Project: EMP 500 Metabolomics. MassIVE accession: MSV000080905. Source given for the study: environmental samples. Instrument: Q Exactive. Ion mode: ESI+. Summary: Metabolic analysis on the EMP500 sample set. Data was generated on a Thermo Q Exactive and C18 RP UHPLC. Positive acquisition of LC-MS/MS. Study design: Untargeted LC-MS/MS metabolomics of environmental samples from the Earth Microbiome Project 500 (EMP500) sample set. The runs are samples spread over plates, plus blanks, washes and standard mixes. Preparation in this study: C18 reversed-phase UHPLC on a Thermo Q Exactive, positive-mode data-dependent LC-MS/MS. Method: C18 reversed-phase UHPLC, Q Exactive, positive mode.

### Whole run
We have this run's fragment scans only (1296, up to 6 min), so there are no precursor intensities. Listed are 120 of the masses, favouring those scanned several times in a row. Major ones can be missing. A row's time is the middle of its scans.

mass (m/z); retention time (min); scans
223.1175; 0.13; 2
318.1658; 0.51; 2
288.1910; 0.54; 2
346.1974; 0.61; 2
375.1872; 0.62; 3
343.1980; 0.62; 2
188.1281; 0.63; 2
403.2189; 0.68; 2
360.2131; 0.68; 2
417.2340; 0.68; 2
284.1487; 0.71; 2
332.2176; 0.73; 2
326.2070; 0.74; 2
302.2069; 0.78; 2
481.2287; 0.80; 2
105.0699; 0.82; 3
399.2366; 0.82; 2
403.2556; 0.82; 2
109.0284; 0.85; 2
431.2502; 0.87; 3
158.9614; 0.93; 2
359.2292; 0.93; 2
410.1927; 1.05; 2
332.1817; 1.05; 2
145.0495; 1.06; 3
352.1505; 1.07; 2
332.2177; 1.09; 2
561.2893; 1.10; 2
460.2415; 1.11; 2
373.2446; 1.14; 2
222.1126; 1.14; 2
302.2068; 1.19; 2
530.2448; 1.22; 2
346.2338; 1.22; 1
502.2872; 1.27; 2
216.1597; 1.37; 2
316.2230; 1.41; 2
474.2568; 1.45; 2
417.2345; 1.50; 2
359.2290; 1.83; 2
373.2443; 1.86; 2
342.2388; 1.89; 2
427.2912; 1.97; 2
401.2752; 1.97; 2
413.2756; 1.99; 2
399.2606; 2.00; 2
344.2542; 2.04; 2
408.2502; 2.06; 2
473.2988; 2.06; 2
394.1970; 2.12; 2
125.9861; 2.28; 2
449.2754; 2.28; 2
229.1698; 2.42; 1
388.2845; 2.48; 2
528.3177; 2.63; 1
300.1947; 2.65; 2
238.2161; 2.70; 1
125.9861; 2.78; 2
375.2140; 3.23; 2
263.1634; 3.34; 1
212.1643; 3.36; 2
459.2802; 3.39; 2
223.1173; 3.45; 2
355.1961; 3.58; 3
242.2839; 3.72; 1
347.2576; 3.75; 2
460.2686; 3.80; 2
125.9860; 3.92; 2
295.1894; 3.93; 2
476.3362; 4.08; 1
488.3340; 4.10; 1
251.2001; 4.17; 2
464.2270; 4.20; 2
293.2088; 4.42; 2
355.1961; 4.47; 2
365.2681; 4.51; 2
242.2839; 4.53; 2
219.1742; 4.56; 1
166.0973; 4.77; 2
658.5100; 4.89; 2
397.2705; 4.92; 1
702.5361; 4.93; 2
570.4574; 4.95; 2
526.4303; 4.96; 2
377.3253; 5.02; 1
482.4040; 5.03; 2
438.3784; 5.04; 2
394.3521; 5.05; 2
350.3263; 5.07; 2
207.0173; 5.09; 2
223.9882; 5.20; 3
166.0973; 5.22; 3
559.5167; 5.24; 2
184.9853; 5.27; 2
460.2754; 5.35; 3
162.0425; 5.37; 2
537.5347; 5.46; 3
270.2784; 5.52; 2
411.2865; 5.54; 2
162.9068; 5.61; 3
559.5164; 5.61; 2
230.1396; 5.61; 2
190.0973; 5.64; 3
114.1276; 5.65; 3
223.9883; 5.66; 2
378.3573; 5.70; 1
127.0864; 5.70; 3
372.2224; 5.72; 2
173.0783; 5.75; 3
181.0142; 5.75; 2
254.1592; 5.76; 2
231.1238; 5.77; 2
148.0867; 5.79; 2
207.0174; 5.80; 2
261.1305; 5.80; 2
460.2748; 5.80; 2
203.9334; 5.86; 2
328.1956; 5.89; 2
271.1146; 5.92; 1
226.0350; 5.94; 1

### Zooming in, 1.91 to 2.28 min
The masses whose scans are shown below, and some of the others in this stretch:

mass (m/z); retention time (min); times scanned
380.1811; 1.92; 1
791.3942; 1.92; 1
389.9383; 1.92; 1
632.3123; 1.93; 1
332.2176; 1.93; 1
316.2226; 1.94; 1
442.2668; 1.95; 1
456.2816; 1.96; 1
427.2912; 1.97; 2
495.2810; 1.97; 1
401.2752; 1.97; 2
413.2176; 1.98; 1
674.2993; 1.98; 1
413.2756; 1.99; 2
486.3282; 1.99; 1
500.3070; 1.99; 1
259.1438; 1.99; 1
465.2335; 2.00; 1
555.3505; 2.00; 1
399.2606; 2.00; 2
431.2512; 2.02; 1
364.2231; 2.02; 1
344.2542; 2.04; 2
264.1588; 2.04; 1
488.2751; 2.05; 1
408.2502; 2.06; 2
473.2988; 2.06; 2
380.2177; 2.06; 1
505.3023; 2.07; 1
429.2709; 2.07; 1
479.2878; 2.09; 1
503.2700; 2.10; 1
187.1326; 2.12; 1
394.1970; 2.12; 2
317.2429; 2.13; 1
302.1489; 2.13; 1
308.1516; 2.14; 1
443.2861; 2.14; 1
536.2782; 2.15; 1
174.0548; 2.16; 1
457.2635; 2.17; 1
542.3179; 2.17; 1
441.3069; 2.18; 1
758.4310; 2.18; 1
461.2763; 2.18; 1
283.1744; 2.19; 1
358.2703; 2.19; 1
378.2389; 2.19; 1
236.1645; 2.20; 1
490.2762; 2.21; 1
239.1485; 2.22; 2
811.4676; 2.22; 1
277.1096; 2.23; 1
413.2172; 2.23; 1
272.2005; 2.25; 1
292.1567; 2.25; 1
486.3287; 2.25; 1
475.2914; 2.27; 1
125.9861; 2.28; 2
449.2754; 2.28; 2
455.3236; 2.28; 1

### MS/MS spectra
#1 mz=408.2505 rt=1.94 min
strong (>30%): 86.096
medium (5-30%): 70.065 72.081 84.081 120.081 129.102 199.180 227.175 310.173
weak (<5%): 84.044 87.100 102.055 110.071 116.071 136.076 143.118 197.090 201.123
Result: Tentatively Leu-Ile-Tyr, CCC(C)C(NC(=O)C(N)CC(C)C)C(=O)NC(Cc1ccc(O)cc1)C(=O)O or a related isomer (C21H33N3O5, [M+H]+). (p = 0.52). Class: Polypeptides.
Candidates for C21H33N3O5 [M+H]+, with the chance of each:
  5% Leu-Ile-Tyr, CCC(C)C(NC(=O)C(N)CC(C)C)C(=O)NC(Cc1ccc(O)cc1)C(=O)O
  5% Leu-Leu-Tyr, CC(C)CC(N)C(=O)NC(CC(C)C)C(=O)NC(Cc1ccc(O)cc1)C(=O)O
  3% Ile-Ile-Tyr, CCC(C)C(N)C(=O)NC(C(=O)NC(Cc1ccc(O)cc1)C(=O)O)C(C)CC
  3% Ile-Leu-Tyr, CCC(C)C(N)C(=O)NC(CC(C)C)C(=O)NC(Cc1ccc(O)cc1)C(=O)O
  84% something else
Assigned peaks:
  70.065 C4H8N+
  72.081 C4H10N+
  84.044 C4H6NO+
  84.081 C5H10N+
  86.096 C5H12N+
  116.071 C5H10NO2+
  120.081 C8H10N+
  129.102 C6H13N2O+
  199.180 C11H23N2O+
  227.175 C12H23N2O2+

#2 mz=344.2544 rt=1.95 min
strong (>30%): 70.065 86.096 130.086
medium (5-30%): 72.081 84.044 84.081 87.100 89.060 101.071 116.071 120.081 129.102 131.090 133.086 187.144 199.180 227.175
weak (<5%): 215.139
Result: C17H34N3O4+; most likely C17H33N3O4 as [M+H]+. No structure assigned. (p = 0.93).
Candidates for C17H33N3O4 [M+H]+, with the chance of each:
  5% Leu-Leu-Val, CC(C)CC(N)C(=O)NC(CC(C)C)C(=O)NC(C(=O)O)C(C)C
  3% Ile-Leu-Val, CCC(C)C(N)C(=O)NC(CC(C)C)C(=O)NC(C(=O)O)C(C)C
  3% Leu-Ile-Val, CCC(C)C(NC(=O)C(N)CC(C)C)C(=O)NC(C(=O)O)C(C)C
  89% something else
Assigned peaks:
  70.065 C4H8N+
  72.081 C4H10N+
  84.044 C4H6NO+
  84.081 C5H10N+
  86.096 C5H12N+
  101.071 C4H9N2O+
  116.071 C5H10NO2+
  120.081 C8H10N+
  129.102 C6H13N2O+
  130.086 C6H12NO2+
  187.144 C9H19N2O2+
  199.180 C11H23N2O+
  215.139 C10H19N2O3+
  227.175 C12H23N2O2+

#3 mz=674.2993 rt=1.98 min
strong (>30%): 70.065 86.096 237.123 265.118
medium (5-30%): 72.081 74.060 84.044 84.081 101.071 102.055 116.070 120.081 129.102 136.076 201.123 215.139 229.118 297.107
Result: Low-mass fragments fit 136.076 C8H10NO+, 129.102 C6H13N2O+, 120.081 C8H10N+, 116.070 C5H10NO2+, 102.055 C4H8NO2+, 101.071 C4H9N2O+, 86.096 C5H12N+, 84.081 C5H10N+, 84.044 C4H6NO+, 74.060 C3H8NO+, 72.081 C4H10N+, 70.065 C4H8N+.

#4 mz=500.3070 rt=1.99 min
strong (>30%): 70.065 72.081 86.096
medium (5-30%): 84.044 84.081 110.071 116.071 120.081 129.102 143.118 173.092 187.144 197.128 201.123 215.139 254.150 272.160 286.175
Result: C23H42N5O7+; most likely C23H41N5O7 as [M+H]+. No structure assigned. This scan alone may not settle the call. (p = 0.83).
Assigned peaks:
  70.065 C4H8N+
  72.081 C4H10N+
  84.044 C4H6NO+
  84.081 C5H10N+
  86.096 C5H12N+
  110.071 C5H8N3+
  116.071 C5H10NO2+
  120.081 C8H10N+
  129.102 C6H13N2O+
  143.118 C7H15N2O+
  173.092 C7H13N2O3+
  187.144 C9H19N2O2+
  197.128 C10H17N2O2+
  201.123 C9H17N2O3+
  215.139 C10H19N2O3+
  254.150 C12H20N3O3+
  272.160 C12H22N3O4+
  286.175 C13H24N3O4+

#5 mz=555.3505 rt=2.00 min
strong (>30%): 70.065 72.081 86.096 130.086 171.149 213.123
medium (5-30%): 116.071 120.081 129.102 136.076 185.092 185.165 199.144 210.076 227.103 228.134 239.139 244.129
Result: Low-mass fragments fit 171.149 C9H19N2O+, 136.076 C8H10NO+, 130.086 C6H12NO2+, 129.102 C6H13N2O+, 120.081 C8H10N+, 116.071 C5H10NO2+, 86.096 C5H12N+, 72.081 C4H10N+, 70.065 C4H8N+.

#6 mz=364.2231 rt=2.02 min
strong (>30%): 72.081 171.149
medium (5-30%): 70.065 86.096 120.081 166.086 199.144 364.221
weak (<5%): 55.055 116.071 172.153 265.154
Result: Likely Val-Val-Phe, CC(C)C(N)C(=O)NC(C(=O)NC(Cc1ccccc1)C(=O)O)C(C)C or a close isomer (C19H29N3O4, [M+H]+). (p = 0.76). Class: Polypeptides.
Assigned peaks:
  70.065 C4H8N+
  72.081 C4H10N+
  86.096 C5H12N+
  120.081 C8H10N+
  166.086 C9H12NO2+
  171.149 C9H19N2O+
  199.144 C10H19N2O2+
  265.154 C14H21N2O3+
  364.221 precursor

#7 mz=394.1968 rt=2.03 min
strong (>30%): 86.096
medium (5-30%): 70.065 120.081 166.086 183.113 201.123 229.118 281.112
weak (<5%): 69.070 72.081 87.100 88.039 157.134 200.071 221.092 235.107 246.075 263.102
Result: C19H28N3O6+; most likely C19H27N3O6 as [M+H]+. No structure assigned. (p = 1.00).
Assigned peaks:
  70.065 C4H8N+
  72.081 C4H10N+
  86.096 C5H12N+
  120.081 C8H10N+
  166.086 C9H12NO2+
  183.113 C9H15N2O2+
  201.123 C9H17N2O3+
  229.118 C10H17N2O4+
  281.112 C13H17N2O5+

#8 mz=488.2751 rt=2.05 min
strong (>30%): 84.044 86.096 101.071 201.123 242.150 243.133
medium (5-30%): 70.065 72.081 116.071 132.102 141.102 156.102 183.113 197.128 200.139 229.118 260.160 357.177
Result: The ion is C26H38N3O6+. Another ion of the same compound would help confirm this. (p = 0.92).
Assigned peaks:
  70.065 C4H8N+
  72.081 C4H10N+
  84.044 C4H6NO+
  86.096 C5H12N+
  101.071 C4H9N2O+
  116.071 C5H10NO2+
  132.102 C6H14NO2+
  141.102 C7H13N2O+
  156.102 C8H14NO2+
  183.113 C9H15N2O2+
  197.128 C10H17N2O2+
  200.139 C9H18N3O2+
  201.123 C9H17N2O3+
  229.118 C10H17N2O4+
  242.150 C11H20N3O3+
  243.133 C11H19N2O4+
  260.160 C11H22N3O4+

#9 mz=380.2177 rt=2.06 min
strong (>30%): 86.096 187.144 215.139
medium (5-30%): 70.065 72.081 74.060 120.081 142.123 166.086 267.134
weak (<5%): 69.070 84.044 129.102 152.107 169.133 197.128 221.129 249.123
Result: Tentatively Ile-Thr-Phe, CCC(C)C(N)C(=O)NC(C(=O)NC(Cc1ccccc1)C(=O)O)C(C)O or a related isomer (C19H29N3O5, [M+H]+). (p = 0.57). Class: Polypeptides.
Assigned peaks:
  70.065 C4H8N+
  72.081 C4H10N+
  74.060 C3H8NO+
  86.096 C5H12N+
  120.081 C8H10N+
  142.123 C8H16NO+
  152.107 C9H14NO+
  166.086 C9H12NO2+
  187.144 C9H19N2O2+
  215.139 C10H19N2O3+
  267.134 C13H19N2O4+

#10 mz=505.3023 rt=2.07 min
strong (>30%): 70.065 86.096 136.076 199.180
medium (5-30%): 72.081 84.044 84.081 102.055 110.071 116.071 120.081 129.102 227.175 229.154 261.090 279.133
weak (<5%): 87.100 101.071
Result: C26H41N4O6+; most likely C26H40N4O6 as [M+H]+. No structure assigned. (p = 0.94).
Assigned peaks:
  70.065 C4H8N+
  72.081 C4H10N+
  84.044 C4H6NO+
  84.081 C5H10N+
  86.096 C5H12N+
  101.071 C4H9N2O+
  102.055 C4H8NO2+
  110.071 C5H8N3+
  116.071 C5H10NO2+
  120.081 C8H10N+
  129.102 C6H13N2O+
  136.076 C8H10NO+
  199.180 C11H23N2O+
  227.175 C12H23N2O2+
  229.154 C11H21N2O3+
  279.133 C14H19N2O4+

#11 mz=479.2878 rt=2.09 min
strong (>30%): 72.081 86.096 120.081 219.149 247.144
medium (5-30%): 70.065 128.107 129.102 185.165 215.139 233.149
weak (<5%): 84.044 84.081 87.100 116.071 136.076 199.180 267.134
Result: Low-mass fragments fit 129.102 C6H13N2O+, 128.107 C7H14NO+, 120.081 C8H10N+, 86.096 C5H12N+, 72.081 C4H10N+, 70.065 C4H8N+.

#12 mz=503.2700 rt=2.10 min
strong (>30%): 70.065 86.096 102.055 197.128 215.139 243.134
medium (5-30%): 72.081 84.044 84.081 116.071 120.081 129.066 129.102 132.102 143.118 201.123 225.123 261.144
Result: C22H39N4O9+; most likely C22H38N4O9 as [M+H]+. No structure assigned. (p = 0.96). Class: Polypeptides.
Assigned peaks:
  70.065 C4H8N+
  72.081 C4H10N+
  84.044 C4H6NO+
  84.081 C5H10N+
  86.096 C5H12N+
  102.055 C4H8NO2+
  116.071 C5H10NO2+
  120.081 C8H10N+
  129.066 C5H9N2O2+
  129.102 C6H13N2O+
  132.102 C6H14NO2+
  143.118 C7H15N2O+
  197.128 C10H17N2O2+
  201.123 C9H17N2O3+
  215.139 C10H19N2O3+
  225.123 C11H17N2O3+
  243.134 C11H19N2O4+
  261.144 C11H21N2O5+

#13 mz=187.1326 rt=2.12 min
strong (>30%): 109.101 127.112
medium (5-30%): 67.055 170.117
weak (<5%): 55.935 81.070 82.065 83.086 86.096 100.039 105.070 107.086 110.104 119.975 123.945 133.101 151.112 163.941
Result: C10H19O3+; most likely C10H18O3 as [M+H]+. No structure assigned. (p = 0.82).
Assigned peaks:
  67.055 C5H7+
  109.101 C8H13+
  127.112 C8H15O+
  133.101 C10H13+

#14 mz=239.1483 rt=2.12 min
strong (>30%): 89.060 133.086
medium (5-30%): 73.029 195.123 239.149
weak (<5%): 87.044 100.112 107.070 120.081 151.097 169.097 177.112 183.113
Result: Likely pentaethylene glycol, OCCOCCOCCOCCOCCO (C10H22O6, [M+H]+). (p = 0.87). Class: Organooxygen compounds.
Candidates for C10H22O6 [M+H]+, with the chance of each:
  87% pentaethylene glycol, OCCOCCOCCOCCOCCO
  13% something else
Assigned peaks:
  73.029 C3H5O2+
  87.044 C4H7O2+
  89.060 C4H9O2+ from *CCOCCO
  133.086 C6H13O3+ from *CCOCCOCCO
  195.123 C8H19O5+
  239.149 precursor

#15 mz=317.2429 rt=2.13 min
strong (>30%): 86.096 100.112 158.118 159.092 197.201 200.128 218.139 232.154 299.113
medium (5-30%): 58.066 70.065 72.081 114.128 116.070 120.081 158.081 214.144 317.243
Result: Ranked ion formulas (unconfirmed): C16H33N2O4+ 0.59. If right, neutral C16H32N2O4, [M+H]+. Under C16H33N2O4+: fragments: 232.154 C11H22NO4+, 218.139 C10H20NO4+, 214.144 C11H20NO3+, 200.128 C10H18NO3+, 197.201 C12H25N2+, 159.092 C10H11N2+, 158.118 C8H16NO2+, 158.081 C7H12NO3+, 120.081 C8H10N+, 116.070 C5H10NO2+, 114.128 C7H16N+, 100.112 C6H14N+, 86.096 C5H12N+, 72.081 C4H10N+, 70.065 C4H8N+, 58.066 C3H8N+.

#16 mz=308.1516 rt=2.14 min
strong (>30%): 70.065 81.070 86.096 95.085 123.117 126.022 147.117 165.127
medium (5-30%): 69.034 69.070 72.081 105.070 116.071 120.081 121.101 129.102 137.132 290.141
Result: Tentatively the lipid FA 11:1;O amide of taurine (C13H25NO5S, [M+H]+). (p = 0.52).
Assigned peaks:
  69.034 C4H5O+
  69.070 C5H9+
  70.065 C4H8N+
  72.081 C4H10N+
  81.070 C6H9+
  86.096 C5H12N+
  95.085 C7H11+
  105.070 C8H9+
  116.071 C5H10NO2+
  120.081 C8H10N+
  121.101 C9H13+
  123.117 C9H15+
  126.022 C2H8NO3S+
  137.132 C10H17+
  147.117 C11H15+
  165.127 C11H17O+
  290.141 C13H24NO4S+

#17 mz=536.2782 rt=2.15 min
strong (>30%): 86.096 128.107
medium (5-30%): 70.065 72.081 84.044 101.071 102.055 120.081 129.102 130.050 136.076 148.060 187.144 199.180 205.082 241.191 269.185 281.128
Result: Low-mass fragments fit 148.060 C5H10NO4+, 136.076 C8H10NO+, 130.050 C5H8NO3+, 129.102 C6H13N2O+, 128.107 C7H14NO+, 120.081 C8H10N+, 102.055 C4H8NO2+, 101.071 C4H9N2O+, 86.096 C5H12N+, 84.044 C4H6NO+, 72.081 C4H10N+, 70.065 C4H8N+. Ranked ion formulas (unconfirmed): C27H42N3O6S+ 0.46.

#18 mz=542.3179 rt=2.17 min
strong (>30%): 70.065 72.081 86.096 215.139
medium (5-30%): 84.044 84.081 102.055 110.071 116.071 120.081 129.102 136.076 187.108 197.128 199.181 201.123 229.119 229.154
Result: Tentatively CC(C)CC(N)C(=O)NC(CC(=O)O)C(=O)NC(C(=O)N1CCCC1C(=O)NC(C(=O)O)C(C)C)C(C)C or a related isomer (C25H43N5O8, [M+H]+). (p = 0.51). Class: Polypeptides.
Assigned peaks:
  70.065 C4H8N+
  72.081 C4H10N+
  84.044 C4H6NO+
  84.081 C5H10N+
  86.096 C5H12N+
  102.055 C4H8NO2+
  110.071 C5H8N3+
  116.071 C5H10NO2+
  120.081 C8H10N+
  129.102 C6H13N2O+
  136.076 C8H10NO+
  187.108 C8H15N2O3+
  197.128 C10H17N2O2+
  199.181 C11H23N2O+
  201.123 C9H17N2O3+
  215.139 C10H19N2O3+
  229.119 C10H17N2O4+
  229.154 C11H21N2O3+

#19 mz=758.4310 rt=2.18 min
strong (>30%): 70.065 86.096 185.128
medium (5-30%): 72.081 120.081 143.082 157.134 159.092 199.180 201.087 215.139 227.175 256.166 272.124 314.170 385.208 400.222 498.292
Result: Low-mass fragments fit 159.092 C10H11N2+, 157.134 C8H17N2O+, 143.082 C6H11N2O2+, 120.081 C8H10N+, 86.096 C5H12N+, 72.081 C4H10N+, 70.065 C4H8N+.

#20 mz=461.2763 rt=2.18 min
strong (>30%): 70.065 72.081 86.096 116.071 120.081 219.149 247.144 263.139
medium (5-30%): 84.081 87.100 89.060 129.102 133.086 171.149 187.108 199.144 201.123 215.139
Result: C24H37N4O5+; most likely C24H36N4O5 as [M+H]+. No structure assigned. (p = 0.88). Class: Polypeptides.
Candidates for C24H36N4O5 [M+H]+, with the chance of each:
  13% CC(C)C(NC(=O)C(N)Cc1ccccc1)C(=O)NC(C(=O)N1CCCC1C(=O)O)C(C)C (in silico)
  3% CC(C)C(N)C(=O)NC(Cc1ccccc1)C(=O)NC(C(=O)N1CCCC1C(=O)O)C(C)C (in silico)
  84% something else
Assigned peaks:
  70.065 C4H8N+
  72.081 C4H10N+
  84.081 C5H10N+
  86.096 C5H12N+
  116.071 C5H10NO2+
  120.081 C8H10N+
  129.102 C6H13N2O+
  171.149 C9H19N2O+
  187.108 C8H15N2O3+
  199.144 C10H19N2O2+
  201.123 C9H17N2O3+
  215.139 C10H19N2O3+
  219.149 C13H19N2O+
  247.144 C14H19N2O2+
  263.139 C14H19N2O3+

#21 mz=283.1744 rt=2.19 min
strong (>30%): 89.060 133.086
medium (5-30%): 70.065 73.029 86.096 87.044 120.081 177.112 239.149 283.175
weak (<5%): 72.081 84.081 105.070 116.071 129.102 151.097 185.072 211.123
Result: Low-mass fragments fit 133.086 C6H13O3+, 120.081 C8H10N+, 89.060 C4H9O2+, 87.044 C4H7O2+, 86.096 C5H12N+, 73.029 C3H5O2+, 70.065 C4H8N+.

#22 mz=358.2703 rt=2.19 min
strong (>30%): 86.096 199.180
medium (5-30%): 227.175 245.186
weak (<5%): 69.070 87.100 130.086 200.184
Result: C18H36N3O4+; most likely C18H35N3O4 as [M+H]+. No structure assigned. (p = 0.99).
Candidates for C18H35N3O4 [M+H]+, with the chance of each:
  15% Leu-leu-leu, CC(C)CC(N)C(=O)NC(CC(C)C)C(=O)NC(CC(C)C)C(=O)O
  4% Ile-Ile-Ile, CCC(C)C(N)C(=O)NC(C(=O)NC(C(=O)O)C(C)CC)C(C)CC
  81% something else
Assigned peaks:
  86.096 C5H12N+
  199.180 C11H23N2O+
  227.175 C12H23N2O2+
  245.186 C12H25N2O3+

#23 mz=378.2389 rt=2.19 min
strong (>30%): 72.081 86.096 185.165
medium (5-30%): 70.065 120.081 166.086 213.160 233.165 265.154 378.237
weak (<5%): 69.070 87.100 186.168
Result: C20H32N3O4+; most likely C20H31N3O4 as [M+H]+. No structure assigned. (p = 1.00). Class: Polypeptides.
Candidates for C20H31N3O4 [M+H]+, with the chance of each:
  44% Ile-Val-Phe, CCC(C)C(N)C(=O)NC(C(=O)NC(Cc1ccccc1)C(=O)O)C(C)C
  4% Leu-Val-Phe, CC(C)CC(N)C(=O)NC(C(=O)NC(Cc1ccccc1)C(=O)O)C(C)C
  3% Val-Ile-Phe, CCC(C)C(NC(=O)C(N)C(C)C)C(=O)NC(Cc1ccccc1)C(=O)O
  49% something else
Assigned peaks:
  70.065 C4H8N+
  72.081 C4H10N+
  86.096 C5H12N+
  120.081 C8H10N+
  166.086 C9H12NO2+
  185.165 C10H21N2O+
  213.160 C11H21N2O2+
  233.165 C14H21N2O+
  265.154 C14H21N2O3+
  378.237 precursor

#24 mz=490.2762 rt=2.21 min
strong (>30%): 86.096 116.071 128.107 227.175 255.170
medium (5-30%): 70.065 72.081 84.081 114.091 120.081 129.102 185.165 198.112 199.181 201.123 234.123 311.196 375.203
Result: C22H40N3O9+; most likely C22H39N3O9 as [M+H]+. No structure assigned. (p = 0.88). Class: Carboxylic acids and derivatives.
Assigned peaks:
  70.065 C4H8N+
  72.081 C4H10N+
  84.081 C5H10N+
  86.096 C5H12N+
  114.091 C6H12NO+
  116.071 C5H10NO2+
  120.081 C8H10N+
  128.107 C7H14NO+
  129.102 C6H13N2O+
  185.165 C10H21N2O+
  198.112 C10H16NO3+
  199.181 C11H23N2O+
  201.123 C9H17N2O3+
  227.175 C12H23N2O2+
  234.123 C12H16N3O2+
  255.170 C13H23N2O3+
  311.196 C16H27N2O4+

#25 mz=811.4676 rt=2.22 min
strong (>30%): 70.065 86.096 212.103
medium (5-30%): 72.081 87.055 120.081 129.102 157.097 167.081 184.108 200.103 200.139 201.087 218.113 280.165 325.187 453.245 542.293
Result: Low-mass fragments fit 167.081 C8H11N2O2+, 157.097 C7H13N2O2+, 129.102 C6H13N2O+, 120.081 C8H10N+, 87.055 C3H7N2O+, 86.096 C5H12N+, 72.081 C4H10N+, 70.065 C4H8N+.

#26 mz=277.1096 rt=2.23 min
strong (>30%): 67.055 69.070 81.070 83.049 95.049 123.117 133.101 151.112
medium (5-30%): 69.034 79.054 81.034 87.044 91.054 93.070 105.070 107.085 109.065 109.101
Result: Ranked ion formulas (unconfirmed): C12H21O5S+ 0.79; C15H18ClN2O+ 0.21. If right, neutral C12H20O5S, [M+H]+. Under C12H21O5S+: assigned product ions: 151.112 C10H15O+, 133.101 C10H13+, 123.117 C9H15+, 109.101 C8H13+, 109.065 C7H9O+, 107.085 C8H11+, 105.070 C8H9+, 95.049 C6H7O+, 93.070 C7H9+, 91.054 C7H7+, 87.044 C4H7O2+, 83.049 C5H7O+, 81.070 C6H9+, 81.034 C5H5O+, 79.054 C6H7+, 69.070 C5H9+, 69.034 C4H5O+, 67.055 C5H7+.

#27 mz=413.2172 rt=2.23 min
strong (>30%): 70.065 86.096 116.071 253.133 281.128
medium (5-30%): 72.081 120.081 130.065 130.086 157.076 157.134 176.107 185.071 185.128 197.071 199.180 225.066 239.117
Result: Best ion formula, uncertain: C22H29N4O4+. (p = 0.63).
Assigned peaks:
  70.065 C4H8N+
  72.081 C4H10N+
  86.096 C5H12N+
  116.071 C5H10NO2+
  120.081 C8H10N+
  130.065 C9H8N+
  130.086 C6H12NO2+
  157.076 C10H9N2+
  157.134 C8H17N2O+
  176.107 C11H14NO+
  185.071 C11H9N2O+
  185.128 C9H17N2O2+
  197.071 C12H9N2O+
  199.180 C11H23N2O+
  225.066 C13H9N2O2+
  239.117 C15H15N2O+
  253.133 C16H17N2O+
  281.128 C17H17N2O2+

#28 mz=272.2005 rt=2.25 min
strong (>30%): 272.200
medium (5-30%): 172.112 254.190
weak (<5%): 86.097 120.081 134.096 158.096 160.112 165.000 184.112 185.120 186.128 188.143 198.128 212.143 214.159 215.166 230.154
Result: C18H26NO+; most likely C18H25NO as [M+H]+. No structure assigned. (p = 0.92).
Assigned peaks:
  86.097 C5H12N+
  120.081 C8H10N+
  134.096 C9H12N+
  158.096 C11H12N+
  160.112 C11H14N+
  172.112 C12H14N+
  184.112 C13H14N+
  185.120 C13H15N+•
  186.128 C13H16N+
  188.143 C13H18N+
  198.128 C14H16N+
  212.143 C15H18N+
  214.159 C15H20N+
  215.166 C15H21N+•
  230.154 C15H20NO+
  254.190 C18H24N+
  272.200 precursor

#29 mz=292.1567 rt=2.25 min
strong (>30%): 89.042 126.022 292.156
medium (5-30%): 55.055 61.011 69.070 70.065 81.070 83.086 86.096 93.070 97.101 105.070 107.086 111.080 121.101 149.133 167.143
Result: Tentatively the lipid FA 11:1 amide of taurine (C13H25NO4S, [M+H]+). (p = 0.76).
Assigned peaks:
  55.055 C4H7+
  61.011 C2H5S+
  69.070 C5H9+
  70.065 C4H8N+
  81.070 C6H9+
  83.086 C6H11+
  86.096 C5H12N+
  89.042 C4H9S+
  93.070 C7H9+
  97.101 C7H13+
  105.070 C8H9+
  107.086 C8H11+
  111.080 C7H11O+
  121.101 C9H13+
  126.022 C2H8NO3S+
  149.133 C11H17+
  167.143 C11H19O+
  292.156 precursor

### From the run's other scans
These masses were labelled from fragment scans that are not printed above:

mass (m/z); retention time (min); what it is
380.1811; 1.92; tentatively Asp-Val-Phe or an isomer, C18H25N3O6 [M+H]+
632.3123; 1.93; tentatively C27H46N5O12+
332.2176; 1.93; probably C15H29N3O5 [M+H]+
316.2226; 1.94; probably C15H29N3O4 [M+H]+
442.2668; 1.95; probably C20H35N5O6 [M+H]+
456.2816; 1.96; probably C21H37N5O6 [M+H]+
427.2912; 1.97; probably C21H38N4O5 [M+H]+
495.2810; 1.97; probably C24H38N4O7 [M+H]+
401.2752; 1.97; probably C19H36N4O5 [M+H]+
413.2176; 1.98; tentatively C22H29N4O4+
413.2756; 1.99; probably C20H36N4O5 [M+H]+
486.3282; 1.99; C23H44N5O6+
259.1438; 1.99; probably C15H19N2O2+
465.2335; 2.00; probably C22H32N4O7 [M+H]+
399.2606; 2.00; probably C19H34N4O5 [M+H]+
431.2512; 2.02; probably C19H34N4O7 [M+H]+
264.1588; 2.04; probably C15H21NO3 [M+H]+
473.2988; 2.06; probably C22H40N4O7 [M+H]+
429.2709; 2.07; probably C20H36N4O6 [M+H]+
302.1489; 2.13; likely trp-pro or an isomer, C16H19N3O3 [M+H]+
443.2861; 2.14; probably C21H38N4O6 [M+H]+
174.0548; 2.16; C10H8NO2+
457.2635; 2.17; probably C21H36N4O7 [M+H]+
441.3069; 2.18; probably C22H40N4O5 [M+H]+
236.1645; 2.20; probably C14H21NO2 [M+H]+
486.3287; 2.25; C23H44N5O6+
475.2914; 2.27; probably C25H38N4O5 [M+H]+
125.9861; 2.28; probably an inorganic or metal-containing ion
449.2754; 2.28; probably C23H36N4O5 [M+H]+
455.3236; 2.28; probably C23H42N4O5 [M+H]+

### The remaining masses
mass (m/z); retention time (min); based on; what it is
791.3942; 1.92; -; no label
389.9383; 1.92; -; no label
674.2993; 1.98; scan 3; no label
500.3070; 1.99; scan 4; probably C23H41N5O7 [M+H]+
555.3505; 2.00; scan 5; no label
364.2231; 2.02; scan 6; likely Val-Val-Phe or an isomer, C19H29N3O4 [M+H]+
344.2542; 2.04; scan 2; probably C17H33N3O4 [M+H]+
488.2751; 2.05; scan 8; probably C26H38N3O6+
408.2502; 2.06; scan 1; tentatively Leu-Ile-Tyr or an isomer, C21H33N3O5 [M+H]+
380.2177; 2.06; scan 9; tentatively Ile-Thr-Phe or an isomer, C19H29N3O5 [M+H]+
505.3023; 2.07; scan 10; probably C26H40N4O6 [M+H]+
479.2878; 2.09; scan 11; no label
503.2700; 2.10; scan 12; probably C22H38N4O9 [M+H]+
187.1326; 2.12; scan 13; probably C10H18O3 [M+H]+
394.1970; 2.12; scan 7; probably C19H27N3O6 [M+H]+
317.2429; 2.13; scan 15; no label
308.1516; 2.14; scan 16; tentatively FA 11:1;O amide of taurine, C13H25NO5S [M+H]+
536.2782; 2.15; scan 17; no label
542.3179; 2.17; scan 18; tentatively CC(C)CC(N)C(=O)NC(CC(=O)O)C(=O)NC(C(=O)N1CCCC1C(=O)NC(C(=O)O)C(C)C)C(C)C or an isomer, C25H43N5O8 [M+H]+
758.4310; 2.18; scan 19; no label
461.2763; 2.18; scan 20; probably C24H36N4O5 [M+H]+
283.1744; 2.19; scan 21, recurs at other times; no label (perhaps background, or a peak's tail)
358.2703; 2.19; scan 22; probably C18H35N3O4 [M+H]+
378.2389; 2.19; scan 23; probably C20H31N3O4 [M+H]+
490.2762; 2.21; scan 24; probably C22H39N3O9 [M+H]+
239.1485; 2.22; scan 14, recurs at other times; likely pentaethylene glycol, C10H22O6 [M+H]+, usually a lab contaminant (perhaps background, or a peak's tail)
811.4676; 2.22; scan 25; no label
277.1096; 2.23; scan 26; no label
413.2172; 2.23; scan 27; tentatively C22H29N4O4+
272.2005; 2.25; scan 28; probably C18H25NO [M+H]+
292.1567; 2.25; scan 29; tentatively FA 11:1 amide of taurine, C13H25NO4S [M+H]+